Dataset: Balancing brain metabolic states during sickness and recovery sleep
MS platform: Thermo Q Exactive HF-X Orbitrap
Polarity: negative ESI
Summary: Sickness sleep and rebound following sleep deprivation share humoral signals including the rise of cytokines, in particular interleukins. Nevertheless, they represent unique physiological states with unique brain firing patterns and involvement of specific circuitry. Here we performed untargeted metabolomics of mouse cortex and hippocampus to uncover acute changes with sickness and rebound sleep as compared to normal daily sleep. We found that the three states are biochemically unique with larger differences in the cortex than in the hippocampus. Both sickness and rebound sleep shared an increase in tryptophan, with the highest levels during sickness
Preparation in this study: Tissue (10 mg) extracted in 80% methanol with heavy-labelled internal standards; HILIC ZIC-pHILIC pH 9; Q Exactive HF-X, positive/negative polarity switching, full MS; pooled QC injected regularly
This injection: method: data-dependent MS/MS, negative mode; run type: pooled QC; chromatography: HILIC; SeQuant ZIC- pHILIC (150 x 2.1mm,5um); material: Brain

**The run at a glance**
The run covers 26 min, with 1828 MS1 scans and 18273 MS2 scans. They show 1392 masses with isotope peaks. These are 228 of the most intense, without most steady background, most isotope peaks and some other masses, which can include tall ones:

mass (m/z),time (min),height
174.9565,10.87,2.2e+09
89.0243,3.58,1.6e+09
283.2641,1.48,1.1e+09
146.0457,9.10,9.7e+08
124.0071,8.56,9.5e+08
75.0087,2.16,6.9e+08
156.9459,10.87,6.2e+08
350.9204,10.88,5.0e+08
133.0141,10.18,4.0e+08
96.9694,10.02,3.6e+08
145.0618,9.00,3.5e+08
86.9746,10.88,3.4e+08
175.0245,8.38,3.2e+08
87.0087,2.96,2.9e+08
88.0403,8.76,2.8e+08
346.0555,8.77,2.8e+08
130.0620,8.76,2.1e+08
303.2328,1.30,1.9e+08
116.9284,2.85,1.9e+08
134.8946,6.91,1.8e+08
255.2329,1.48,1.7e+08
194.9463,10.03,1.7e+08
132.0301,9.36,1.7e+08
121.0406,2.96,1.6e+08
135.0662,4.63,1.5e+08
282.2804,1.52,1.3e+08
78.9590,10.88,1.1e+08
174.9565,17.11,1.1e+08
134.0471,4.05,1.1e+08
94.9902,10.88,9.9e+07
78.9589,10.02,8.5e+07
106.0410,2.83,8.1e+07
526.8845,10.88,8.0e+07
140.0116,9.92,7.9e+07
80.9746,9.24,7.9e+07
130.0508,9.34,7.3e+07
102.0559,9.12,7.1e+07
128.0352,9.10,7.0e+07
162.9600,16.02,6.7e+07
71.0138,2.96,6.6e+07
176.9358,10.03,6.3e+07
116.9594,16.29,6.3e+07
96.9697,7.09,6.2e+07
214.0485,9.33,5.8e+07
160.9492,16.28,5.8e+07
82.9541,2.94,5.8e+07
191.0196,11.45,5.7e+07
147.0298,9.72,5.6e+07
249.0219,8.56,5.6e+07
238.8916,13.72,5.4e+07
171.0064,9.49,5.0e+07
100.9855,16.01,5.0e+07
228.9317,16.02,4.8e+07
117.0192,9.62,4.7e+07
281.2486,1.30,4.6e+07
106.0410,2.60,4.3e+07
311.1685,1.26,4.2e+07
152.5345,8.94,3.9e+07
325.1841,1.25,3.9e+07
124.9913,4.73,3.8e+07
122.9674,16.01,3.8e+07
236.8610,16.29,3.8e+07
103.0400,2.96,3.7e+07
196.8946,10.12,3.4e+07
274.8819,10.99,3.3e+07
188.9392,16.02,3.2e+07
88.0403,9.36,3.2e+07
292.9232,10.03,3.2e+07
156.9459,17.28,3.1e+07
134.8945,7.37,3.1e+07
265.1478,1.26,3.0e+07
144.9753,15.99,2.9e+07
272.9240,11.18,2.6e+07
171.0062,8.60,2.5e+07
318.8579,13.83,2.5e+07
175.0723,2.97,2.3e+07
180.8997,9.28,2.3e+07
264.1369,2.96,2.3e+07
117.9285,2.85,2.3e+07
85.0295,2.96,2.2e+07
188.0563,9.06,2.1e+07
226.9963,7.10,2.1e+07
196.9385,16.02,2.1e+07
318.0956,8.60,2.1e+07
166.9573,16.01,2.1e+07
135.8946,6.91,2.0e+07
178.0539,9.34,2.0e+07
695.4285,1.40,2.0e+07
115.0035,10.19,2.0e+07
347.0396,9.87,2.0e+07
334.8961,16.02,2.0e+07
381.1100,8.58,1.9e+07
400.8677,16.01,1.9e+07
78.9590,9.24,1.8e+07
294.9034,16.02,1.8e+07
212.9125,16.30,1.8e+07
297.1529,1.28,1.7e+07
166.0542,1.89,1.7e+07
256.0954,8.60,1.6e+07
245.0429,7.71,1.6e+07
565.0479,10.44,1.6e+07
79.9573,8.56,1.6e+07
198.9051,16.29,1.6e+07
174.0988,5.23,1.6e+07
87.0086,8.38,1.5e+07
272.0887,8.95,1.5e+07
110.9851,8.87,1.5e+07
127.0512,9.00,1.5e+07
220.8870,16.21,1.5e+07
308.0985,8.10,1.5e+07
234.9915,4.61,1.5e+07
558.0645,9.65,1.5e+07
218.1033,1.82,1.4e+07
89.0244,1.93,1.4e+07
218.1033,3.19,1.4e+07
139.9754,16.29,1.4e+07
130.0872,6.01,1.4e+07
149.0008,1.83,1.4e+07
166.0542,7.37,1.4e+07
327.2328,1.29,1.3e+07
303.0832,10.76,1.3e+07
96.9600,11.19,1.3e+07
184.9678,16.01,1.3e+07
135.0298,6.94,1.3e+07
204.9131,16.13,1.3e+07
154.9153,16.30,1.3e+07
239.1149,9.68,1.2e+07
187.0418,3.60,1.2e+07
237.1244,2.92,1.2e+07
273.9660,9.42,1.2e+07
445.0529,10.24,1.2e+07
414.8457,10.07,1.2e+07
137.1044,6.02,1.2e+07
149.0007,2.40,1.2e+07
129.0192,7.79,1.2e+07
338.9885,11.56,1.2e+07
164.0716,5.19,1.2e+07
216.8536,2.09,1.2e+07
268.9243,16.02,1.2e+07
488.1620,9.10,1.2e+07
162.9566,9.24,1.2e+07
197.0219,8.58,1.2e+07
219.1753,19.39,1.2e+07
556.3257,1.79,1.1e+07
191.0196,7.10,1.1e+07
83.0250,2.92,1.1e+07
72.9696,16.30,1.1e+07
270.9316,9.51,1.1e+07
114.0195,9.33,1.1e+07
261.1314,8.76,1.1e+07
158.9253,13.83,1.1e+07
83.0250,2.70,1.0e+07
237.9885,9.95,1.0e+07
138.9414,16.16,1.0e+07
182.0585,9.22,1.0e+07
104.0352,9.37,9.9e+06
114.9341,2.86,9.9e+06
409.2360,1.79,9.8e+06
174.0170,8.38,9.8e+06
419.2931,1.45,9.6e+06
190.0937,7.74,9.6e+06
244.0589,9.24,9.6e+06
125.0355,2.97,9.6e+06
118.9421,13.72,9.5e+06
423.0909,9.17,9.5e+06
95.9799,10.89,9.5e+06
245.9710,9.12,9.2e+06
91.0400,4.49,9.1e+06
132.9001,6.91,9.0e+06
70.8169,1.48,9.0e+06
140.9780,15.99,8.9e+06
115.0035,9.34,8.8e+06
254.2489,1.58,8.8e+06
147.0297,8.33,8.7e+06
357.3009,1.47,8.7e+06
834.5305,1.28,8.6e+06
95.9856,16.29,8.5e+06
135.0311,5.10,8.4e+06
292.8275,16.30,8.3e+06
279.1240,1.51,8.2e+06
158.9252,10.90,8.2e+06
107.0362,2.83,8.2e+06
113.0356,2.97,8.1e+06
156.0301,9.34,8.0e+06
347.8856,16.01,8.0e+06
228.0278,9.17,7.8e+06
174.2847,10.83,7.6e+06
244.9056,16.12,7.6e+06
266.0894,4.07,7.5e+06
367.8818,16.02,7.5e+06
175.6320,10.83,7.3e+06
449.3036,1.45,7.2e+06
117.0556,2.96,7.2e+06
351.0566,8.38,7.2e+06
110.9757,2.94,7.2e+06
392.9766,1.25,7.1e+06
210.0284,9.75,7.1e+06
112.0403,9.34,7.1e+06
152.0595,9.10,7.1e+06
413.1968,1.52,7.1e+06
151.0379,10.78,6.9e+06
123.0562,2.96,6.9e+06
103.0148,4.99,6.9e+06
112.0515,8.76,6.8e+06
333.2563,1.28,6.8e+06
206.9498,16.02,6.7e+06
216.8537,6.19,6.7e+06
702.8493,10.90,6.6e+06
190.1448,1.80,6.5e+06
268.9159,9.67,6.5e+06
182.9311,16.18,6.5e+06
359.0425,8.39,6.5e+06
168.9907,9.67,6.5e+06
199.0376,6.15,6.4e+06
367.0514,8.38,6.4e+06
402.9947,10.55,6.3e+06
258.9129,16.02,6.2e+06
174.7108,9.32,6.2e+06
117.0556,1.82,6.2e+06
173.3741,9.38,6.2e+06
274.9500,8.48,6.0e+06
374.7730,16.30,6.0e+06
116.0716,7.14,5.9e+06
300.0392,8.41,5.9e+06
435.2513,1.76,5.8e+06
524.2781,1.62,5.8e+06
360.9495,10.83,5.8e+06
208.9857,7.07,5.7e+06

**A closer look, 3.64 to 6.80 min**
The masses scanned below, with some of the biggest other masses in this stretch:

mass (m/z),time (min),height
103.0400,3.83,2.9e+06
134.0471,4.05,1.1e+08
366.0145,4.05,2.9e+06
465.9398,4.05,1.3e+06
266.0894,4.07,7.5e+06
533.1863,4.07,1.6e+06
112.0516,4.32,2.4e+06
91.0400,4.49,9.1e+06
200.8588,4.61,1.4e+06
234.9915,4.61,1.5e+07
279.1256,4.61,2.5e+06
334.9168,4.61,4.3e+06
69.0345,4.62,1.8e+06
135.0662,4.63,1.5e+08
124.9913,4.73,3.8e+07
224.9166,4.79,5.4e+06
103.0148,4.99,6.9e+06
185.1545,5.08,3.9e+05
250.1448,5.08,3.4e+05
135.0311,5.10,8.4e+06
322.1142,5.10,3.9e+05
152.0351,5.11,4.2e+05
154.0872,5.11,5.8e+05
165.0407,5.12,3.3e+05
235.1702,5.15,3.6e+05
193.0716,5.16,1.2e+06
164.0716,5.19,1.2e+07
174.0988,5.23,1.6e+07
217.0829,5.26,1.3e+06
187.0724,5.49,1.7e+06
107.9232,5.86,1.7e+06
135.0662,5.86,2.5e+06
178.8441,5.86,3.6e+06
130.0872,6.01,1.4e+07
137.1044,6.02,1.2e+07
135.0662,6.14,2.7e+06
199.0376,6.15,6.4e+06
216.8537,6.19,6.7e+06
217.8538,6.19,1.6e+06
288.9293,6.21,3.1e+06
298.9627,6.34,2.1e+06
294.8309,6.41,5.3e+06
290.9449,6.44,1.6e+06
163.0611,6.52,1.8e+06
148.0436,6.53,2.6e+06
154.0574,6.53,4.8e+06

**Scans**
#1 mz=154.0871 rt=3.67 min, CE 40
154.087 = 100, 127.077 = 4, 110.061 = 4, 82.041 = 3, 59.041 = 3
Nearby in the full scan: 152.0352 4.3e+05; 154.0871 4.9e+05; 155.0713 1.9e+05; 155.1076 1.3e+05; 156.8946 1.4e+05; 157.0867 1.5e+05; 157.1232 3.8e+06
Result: C8H12NO2-; most likely C8H13NO2 as [M-H]-. No structure assigned.
Assigned peaks: 110.061 C6H8NO- (loss of C2H4O) | 127.077 C7H11O2- (loss of HCN) | 154.087 C8H12NO2- (precursor)

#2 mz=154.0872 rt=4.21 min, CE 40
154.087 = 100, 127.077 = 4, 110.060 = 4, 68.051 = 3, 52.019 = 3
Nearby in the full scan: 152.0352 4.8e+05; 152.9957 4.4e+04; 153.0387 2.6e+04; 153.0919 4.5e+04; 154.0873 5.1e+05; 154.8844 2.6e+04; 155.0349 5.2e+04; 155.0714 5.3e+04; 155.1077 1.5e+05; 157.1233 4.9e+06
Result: C8H12NO2-; most likely C8H13NO2 as [M-H]-. No structure assigned.
Assigned peaks: 52.019 C3H2N- (loss of C5H10O2) | 68.051 C4H6N- (loss of C4H6O2) | 110.060 C6H8NO- (loss of C2H4O) | 127.077 C7H11O2- (loss of HCN) | 154.087 C8H12NO2- (precursor)

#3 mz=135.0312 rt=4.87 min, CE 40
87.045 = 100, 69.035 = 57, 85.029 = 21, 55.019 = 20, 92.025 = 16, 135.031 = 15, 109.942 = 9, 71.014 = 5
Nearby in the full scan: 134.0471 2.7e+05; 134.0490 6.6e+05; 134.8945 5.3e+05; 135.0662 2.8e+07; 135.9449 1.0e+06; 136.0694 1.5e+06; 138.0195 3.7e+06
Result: Ion formula C5H3N4O-; adduct and structure open. A better scan would help confirm this. The spectrum may be mixed.

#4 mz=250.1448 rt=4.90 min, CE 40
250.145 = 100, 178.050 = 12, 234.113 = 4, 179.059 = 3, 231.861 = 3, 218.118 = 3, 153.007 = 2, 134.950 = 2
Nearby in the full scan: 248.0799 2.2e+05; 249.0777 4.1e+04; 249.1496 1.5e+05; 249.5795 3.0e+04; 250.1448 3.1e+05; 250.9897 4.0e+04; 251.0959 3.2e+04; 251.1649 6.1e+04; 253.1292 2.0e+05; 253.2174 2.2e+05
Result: C14H20NO3-; most likely C14H21NO3 as [M-H]-. No structure assigned.
Assigned peaks: 178.050 C9H8NO3- (loss of C5H12) | 179.059 C9H9NO3-• | 218.118 C13H16NO2- (loss of CH4O) | 234.113 C13H16NO3- (loss of CH4) | 250.145 C14H20NO3- (precursor)

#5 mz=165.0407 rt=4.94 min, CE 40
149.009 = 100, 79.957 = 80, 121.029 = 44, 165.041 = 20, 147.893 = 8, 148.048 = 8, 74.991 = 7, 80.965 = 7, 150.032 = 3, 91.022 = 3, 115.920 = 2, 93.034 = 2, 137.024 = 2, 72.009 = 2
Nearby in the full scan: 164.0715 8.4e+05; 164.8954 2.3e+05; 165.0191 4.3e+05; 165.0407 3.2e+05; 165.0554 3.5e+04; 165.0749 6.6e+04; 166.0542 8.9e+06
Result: Tentative composition C5H9O6-. This spectrum alone may not be enough to confirm it. The spectrum may be mixed.

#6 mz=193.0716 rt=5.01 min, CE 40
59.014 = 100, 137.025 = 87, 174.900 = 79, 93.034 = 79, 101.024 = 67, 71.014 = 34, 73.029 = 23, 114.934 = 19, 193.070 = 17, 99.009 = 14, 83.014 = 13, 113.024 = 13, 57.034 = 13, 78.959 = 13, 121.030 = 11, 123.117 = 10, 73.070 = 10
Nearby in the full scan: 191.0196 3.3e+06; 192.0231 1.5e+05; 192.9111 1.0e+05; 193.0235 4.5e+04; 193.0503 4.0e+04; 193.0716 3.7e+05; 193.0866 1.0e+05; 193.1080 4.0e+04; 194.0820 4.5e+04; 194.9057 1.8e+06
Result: Ion formula C7H13O6-; adduct and structure open. Class: Organooxygen compounds.
Assigned peaks: 57.034 C3H5O- (loss of C4H8O5) | 59.014 C2H3O2- (loss of C5H10O4) | 71.014 C3H3O2- (loss of C4H10O4) | 73.029 C3H5O2- (loss of C4H8O4) | 83.014 C4H3O2- | 93.034 C6H5O- | 99.009 C4H3O3- | 101.024 C4H5O3- (loss of C3H8O3) | 113.024 C5H5O3- | 121.030 C7H5O2- | 193.070 C7H13O6- (precursor)
Possible structures for C7H14O6 [M-H]- (probability): Methyl beta-galactoside, COC1OC(CO)C(O)C(O)C1O: 23% | Methyl alpha-glucofuranoside, COC1OC(C(O)CO)C(O)C1O: 11% | 2-(2-hydroxyethoxy)-5-(hydroxymethyl)oxolane-3,4-diol, OCCOC1OC(CO)C(O)C1O: 4% | methyl alpha-fructofuranoside, COC1(CO)OC(CO)C(O)C1O: 3% | other: 59%

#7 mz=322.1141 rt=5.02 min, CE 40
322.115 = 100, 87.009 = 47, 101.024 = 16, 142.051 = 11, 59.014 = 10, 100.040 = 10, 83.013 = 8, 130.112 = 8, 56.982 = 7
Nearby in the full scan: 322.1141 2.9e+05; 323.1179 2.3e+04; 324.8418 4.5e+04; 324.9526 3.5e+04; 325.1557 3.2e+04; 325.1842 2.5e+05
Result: C12H20NO9-; most likely C12H21NO9 as [M-H]-. No structure assigned. Class: Organooxygen compounds.
Assigned peaks: 59.014 C2H3O2- | 83.013 C4H3O2- | 87.009 C3H3O3- | 100.040 C4H6NO2- | 101.024 C4H5O3- | 142.051 C6H8NO3- (loss of C6H12O6) | 322.115 C12H20NO9- (precursor)

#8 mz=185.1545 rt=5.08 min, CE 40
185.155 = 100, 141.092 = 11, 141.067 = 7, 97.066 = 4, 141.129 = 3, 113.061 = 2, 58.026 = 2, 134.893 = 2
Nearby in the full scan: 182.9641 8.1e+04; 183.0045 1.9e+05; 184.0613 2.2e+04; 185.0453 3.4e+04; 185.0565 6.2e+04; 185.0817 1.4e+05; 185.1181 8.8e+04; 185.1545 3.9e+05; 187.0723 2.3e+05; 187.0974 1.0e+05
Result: C11H21O2-; most likely C11H22O2 as [M-H]-. No structure assigned.
Assigned peaks: 97.066 C6H9O- (loss of C5H12O) | 113.061 C6H9O2- (loss of C5H12) | 141.092 C8H13O2- (loss of C3H8) | 141.129 C9H17O- (loss of C2H4O) | 185.155 C11H21O2- (precursor)

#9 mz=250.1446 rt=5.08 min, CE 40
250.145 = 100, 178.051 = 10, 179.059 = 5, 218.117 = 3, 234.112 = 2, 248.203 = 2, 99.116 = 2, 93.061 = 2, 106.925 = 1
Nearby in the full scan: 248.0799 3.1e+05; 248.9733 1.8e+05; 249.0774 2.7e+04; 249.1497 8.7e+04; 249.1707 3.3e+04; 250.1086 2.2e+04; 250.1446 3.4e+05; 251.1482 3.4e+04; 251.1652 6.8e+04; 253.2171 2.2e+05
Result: C14H20NO3-; most likely C14H21NO3 as [M-H]-. No structure assigned. A better scan would help confirm this.
Assigned peaks: 178.051 C9H8NO3- (loss of C5H12) | 179.059 C9H9NO3-• | 234.112 C13H16NO3- (loss of CH4) | 250.145 C14H20NO3- (precursor)

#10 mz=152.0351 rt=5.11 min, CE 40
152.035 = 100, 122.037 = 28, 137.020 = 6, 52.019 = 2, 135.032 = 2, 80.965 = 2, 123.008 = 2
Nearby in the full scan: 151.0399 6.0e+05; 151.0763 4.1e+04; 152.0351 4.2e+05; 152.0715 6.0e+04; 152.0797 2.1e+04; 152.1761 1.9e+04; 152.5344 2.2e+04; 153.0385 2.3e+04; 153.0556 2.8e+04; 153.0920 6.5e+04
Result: C7H6NO3-; most likely C7H7NO3 as [M-H]-. No structure assigned.

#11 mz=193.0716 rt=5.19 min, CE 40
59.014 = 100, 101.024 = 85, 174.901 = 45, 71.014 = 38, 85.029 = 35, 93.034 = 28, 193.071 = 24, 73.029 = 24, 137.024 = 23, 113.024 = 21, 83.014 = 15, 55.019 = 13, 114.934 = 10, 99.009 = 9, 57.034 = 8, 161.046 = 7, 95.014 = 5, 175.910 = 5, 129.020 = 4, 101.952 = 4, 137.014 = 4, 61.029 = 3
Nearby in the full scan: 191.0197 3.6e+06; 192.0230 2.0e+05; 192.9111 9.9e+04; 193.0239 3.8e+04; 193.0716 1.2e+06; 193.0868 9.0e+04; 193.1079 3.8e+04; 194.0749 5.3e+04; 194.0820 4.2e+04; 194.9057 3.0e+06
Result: Ion formula C7H13O6-; adduct and structure open. Class: Organooxygen compounds.
Assigned peaks: 55.019 C3H3O- (loss of C4H10O5) | 57.034 C3H5O- (loss of C4H8O5) | 59.014 C2H3O2- (loss of C5H10O4) | 71.014 C3H3O2- (loss of C4H10O4) | 73.029 C3H5O2- (loss of C4H8O4) | 83.014 C4H3O2- | 85.029 C4H5O2- (loss of C3H8O4) | 93.034 C6H5O- | 95.014 C5H3O2- | 99.009 C4H3O3- | 101.024 C4H5O3- (loss of C3H8O3) | 113.024 C5H5O3- | 129.020 C5H5O4- | 161.046 C6H9O5- (loss of CH4O) | 193.071 C7H13O6- (precursor)
Possible structures for C7H14O6 [M-H]- (probability): Methyl beta-galactoside, COC1OC(CO)C(O)C(O)C1O: 23% | Methyl alpha-glucofuranoside, COC1OC(C(O)CO)C(O)C1O: 11% | 2-(2-hydroxyethoxy)-5-(hydroxymethyl)oxolane-3,4-diol, OCCOC1OC(CO)C(O)C1O: 4% | methyl alpha-fructofuranoside, COC1(CO)OC(CO)C(O)C1O: 3% | other: 59%

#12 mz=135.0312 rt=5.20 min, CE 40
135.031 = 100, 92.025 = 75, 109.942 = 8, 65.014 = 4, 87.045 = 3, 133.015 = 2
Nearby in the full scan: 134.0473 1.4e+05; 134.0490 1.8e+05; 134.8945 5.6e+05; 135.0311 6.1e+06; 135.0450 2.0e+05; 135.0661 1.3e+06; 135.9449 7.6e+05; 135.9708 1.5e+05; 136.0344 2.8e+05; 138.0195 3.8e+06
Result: Ion formula C5H3N4O-; adduct and structure open. Class: Imidazopyrimidines.
Assigned peaks: 65.014 C3HN2- (loss of C2H2N2O) | 92.025 C4H2N3- (loss of HNCO) | 135.031 C5H3N4O- (precursor)

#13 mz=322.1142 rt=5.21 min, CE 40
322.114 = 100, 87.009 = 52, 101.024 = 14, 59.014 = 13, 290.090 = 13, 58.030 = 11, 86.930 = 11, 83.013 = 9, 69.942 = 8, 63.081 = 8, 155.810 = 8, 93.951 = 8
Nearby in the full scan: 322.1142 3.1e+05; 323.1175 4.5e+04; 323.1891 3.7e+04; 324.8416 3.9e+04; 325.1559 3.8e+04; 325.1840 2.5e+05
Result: C12H20NO9-; most likely C12H21NO9 as [M-H]-. No structure assigned. Class: Organooxygen compounds.
Assigned peaks: 58.030 C2H4NO- | 59.014 C2H3O2- | 83.013 C4H3O2- | 87.009 C3H3O3- | 101.024 C4H5O3- | 322.114 C12H20NO9- (precursor)
Possible structures for C12H21NO9 [M-H]- (probability): COC1(C(=O)O)CC(O)C(NC(C)=O)C(C(O)C(O)CO)O1: 20% | COC1CC(O)(C(=O)O)OC(C(O)C(O)CO)C1NC(C)=O: 15% | COC(=O)C1(O)CC(O)C(NC(C)=O)C(C(O)C(O)CO)O1: 14% | COCC(O)C(O)C(O)C(NC(C)=O)C(O)CC(=O)C(=O)O: 10% | CCC(=O)NC1C(O)CC(O)(C(=O)O)OC1C(O)C(O)CO: 6% | other: 35%

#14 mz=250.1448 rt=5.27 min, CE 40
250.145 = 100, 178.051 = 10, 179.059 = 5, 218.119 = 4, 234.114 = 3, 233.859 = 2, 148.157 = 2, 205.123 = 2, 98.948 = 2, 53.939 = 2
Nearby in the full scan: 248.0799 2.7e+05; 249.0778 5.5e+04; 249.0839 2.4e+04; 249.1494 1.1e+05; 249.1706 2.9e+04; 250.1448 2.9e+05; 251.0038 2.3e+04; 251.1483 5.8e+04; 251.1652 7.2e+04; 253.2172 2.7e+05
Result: C14H20NO3-; most likely C14H21NO3 as [M-H]-. No structure assigned.
Assigned peaks: 178.051 C9H8NO3- (loss of C5H12) | 179.059 C9H9NO3-• | 205.123 C13H17O2- (loss of CH3NO) | 218.119 C13H16NO2- (loss of CH4O) | 234.114 C13H16NO3- (loss of CH4) | 250.145 C14H20NO3- (precursor)

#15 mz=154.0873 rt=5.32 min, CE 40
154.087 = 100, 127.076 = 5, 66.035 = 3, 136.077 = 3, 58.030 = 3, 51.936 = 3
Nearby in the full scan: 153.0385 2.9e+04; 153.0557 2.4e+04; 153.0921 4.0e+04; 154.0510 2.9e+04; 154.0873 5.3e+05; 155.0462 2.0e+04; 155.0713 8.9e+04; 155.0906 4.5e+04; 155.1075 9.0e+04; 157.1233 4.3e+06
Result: C8H12NO2-; most likely C8H13NO2 as [M-H]-. No structure assigned.
Assigned peaks: 58.030 C2H4NO- (loss of C6H8O) | 66.035 C4H4N- (loss of C4H8O2) | 127.076 C7H11O2- (loss of HCN) | 136.077 C8H10NO- (loss of H2O) | 154.087 C8H12NO2- (precursor)

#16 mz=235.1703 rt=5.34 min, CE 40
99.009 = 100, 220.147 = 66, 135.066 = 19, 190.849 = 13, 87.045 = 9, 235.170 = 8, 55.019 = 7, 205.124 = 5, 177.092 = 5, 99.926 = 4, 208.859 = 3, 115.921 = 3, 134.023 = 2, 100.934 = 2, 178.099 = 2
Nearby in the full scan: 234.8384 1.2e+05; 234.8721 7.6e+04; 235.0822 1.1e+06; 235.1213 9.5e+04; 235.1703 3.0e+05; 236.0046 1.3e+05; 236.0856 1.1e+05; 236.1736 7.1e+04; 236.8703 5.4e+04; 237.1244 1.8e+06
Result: C15H23O2-; most likely C15H24O2 as [M-H]-. No structure assigned. Much of the strong signal is not assigned to this ion. The spectrum may be mixed.

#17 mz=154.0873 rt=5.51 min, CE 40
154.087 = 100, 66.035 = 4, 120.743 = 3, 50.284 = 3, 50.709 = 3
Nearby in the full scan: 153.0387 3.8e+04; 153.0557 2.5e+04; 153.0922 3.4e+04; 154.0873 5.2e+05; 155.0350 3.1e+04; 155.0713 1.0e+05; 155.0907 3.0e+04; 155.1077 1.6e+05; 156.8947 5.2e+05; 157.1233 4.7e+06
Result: Ion formula C8H12NO2-; adduct and structure open. A better scan would help confirm this.

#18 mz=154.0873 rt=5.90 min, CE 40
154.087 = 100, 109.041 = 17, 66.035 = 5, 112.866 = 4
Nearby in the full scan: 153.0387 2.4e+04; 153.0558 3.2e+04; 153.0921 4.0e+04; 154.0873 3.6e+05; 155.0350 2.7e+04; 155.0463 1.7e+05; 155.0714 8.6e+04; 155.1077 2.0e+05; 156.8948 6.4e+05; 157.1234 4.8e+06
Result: C8H12NO2-; most likely C8H13NO2 as [M-H]-. No structure assigned.

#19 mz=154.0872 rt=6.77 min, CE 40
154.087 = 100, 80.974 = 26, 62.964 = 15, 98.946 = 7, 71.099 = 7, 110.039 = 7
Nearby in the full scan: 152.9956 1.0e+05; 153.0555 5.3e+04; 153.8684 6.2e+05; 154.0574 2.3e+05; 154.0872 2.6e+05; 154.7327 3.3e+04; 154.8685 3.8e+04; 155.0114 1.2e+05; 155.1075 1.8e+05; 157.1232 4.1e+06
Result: C8H12NO2-; most likely C8H13NO2 as [M-H]-. No structure assigned. The spectrum may be mixed.

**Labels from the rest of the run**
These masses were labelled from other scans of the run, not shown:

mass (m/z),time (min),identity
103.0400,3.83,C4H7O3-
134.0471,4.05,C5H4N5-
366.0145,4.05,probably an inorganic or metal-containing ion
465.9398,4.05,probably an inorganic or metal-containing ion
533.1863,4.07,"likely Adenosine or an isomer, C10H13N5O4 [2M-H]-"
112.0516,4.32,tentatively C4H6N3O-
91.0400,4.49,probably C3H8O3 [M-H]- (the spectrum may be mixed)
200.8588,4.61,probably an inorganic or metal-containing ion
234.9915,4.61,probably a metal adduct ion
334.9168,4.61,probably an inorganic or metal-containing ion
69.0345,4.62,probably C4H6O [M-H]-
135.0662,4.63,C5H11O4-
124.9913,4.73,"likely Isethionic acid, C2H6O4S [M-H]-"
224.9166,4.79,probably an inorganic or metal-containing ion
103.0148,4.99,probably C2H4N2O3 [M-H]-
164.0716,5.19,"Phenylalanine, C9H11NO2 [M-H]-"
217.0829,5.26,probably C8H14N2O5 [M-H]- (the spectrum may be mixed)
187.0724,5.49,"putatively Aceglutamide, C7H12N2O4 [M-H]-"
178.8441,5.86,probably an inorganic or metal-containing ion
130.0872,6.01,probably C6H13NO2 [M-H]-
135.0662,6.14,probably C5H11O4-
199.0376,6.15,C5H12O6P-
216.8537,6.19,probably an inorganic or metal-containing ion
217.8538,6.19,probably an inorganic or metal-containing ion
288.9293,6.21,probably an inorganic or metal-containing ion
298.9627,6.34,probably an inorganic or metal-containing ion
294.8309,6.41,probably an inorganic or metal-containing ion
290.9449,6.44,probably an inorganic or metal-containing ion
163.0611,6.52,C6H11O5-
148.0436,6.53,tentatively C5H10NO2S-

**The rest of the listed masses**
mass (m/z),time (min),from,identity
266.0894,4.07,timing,probably [M-H]- of the molecule that gives 533.1863 (likely Adenosine or an isomer)
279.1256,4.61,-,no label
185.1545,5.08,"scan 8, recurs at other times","probably C11H22O2 [M-H]- (perhaps background, or a peak's tail)"
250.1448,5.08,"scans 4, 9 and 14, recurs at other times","probably C14H21NO3 [M-H]- (perhaps background, or a peak's tail)"
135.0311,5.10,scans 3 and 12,probably C5H3N4O- (the spectrum may be mixed)
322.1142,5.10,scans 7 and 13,probably C12H21NO9 [M-H]-
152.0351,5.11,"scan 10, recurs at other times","probably C7H7NO3 [M-H]- (perhaps background, or a peak's tail)"
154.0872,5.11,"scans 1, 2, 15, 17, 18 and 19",probably C8H13NO2 [M-H]-
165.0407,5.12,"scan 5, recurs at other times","tentatively C5H9O6- (the spectrum may be mixed) (perhaps background, or a peak's tail)"
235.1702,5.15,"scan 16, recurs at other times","probably C15H24O2 [M-H]- (the spectrum may be mixed) (perhaps background, or a peak's tail)"
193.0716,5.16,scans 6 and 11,C7H13O6-
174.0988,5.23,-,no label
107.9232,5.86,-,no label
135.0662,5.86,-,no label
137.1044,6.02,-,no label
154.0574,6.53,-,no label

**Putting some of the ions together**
- At 4.07 min, 2 masses probably come from one molecule, likely Adenosine or an isomer (C10H13N5O4): 533.1863 [2M-H]- and 266.0894 [M-H]-.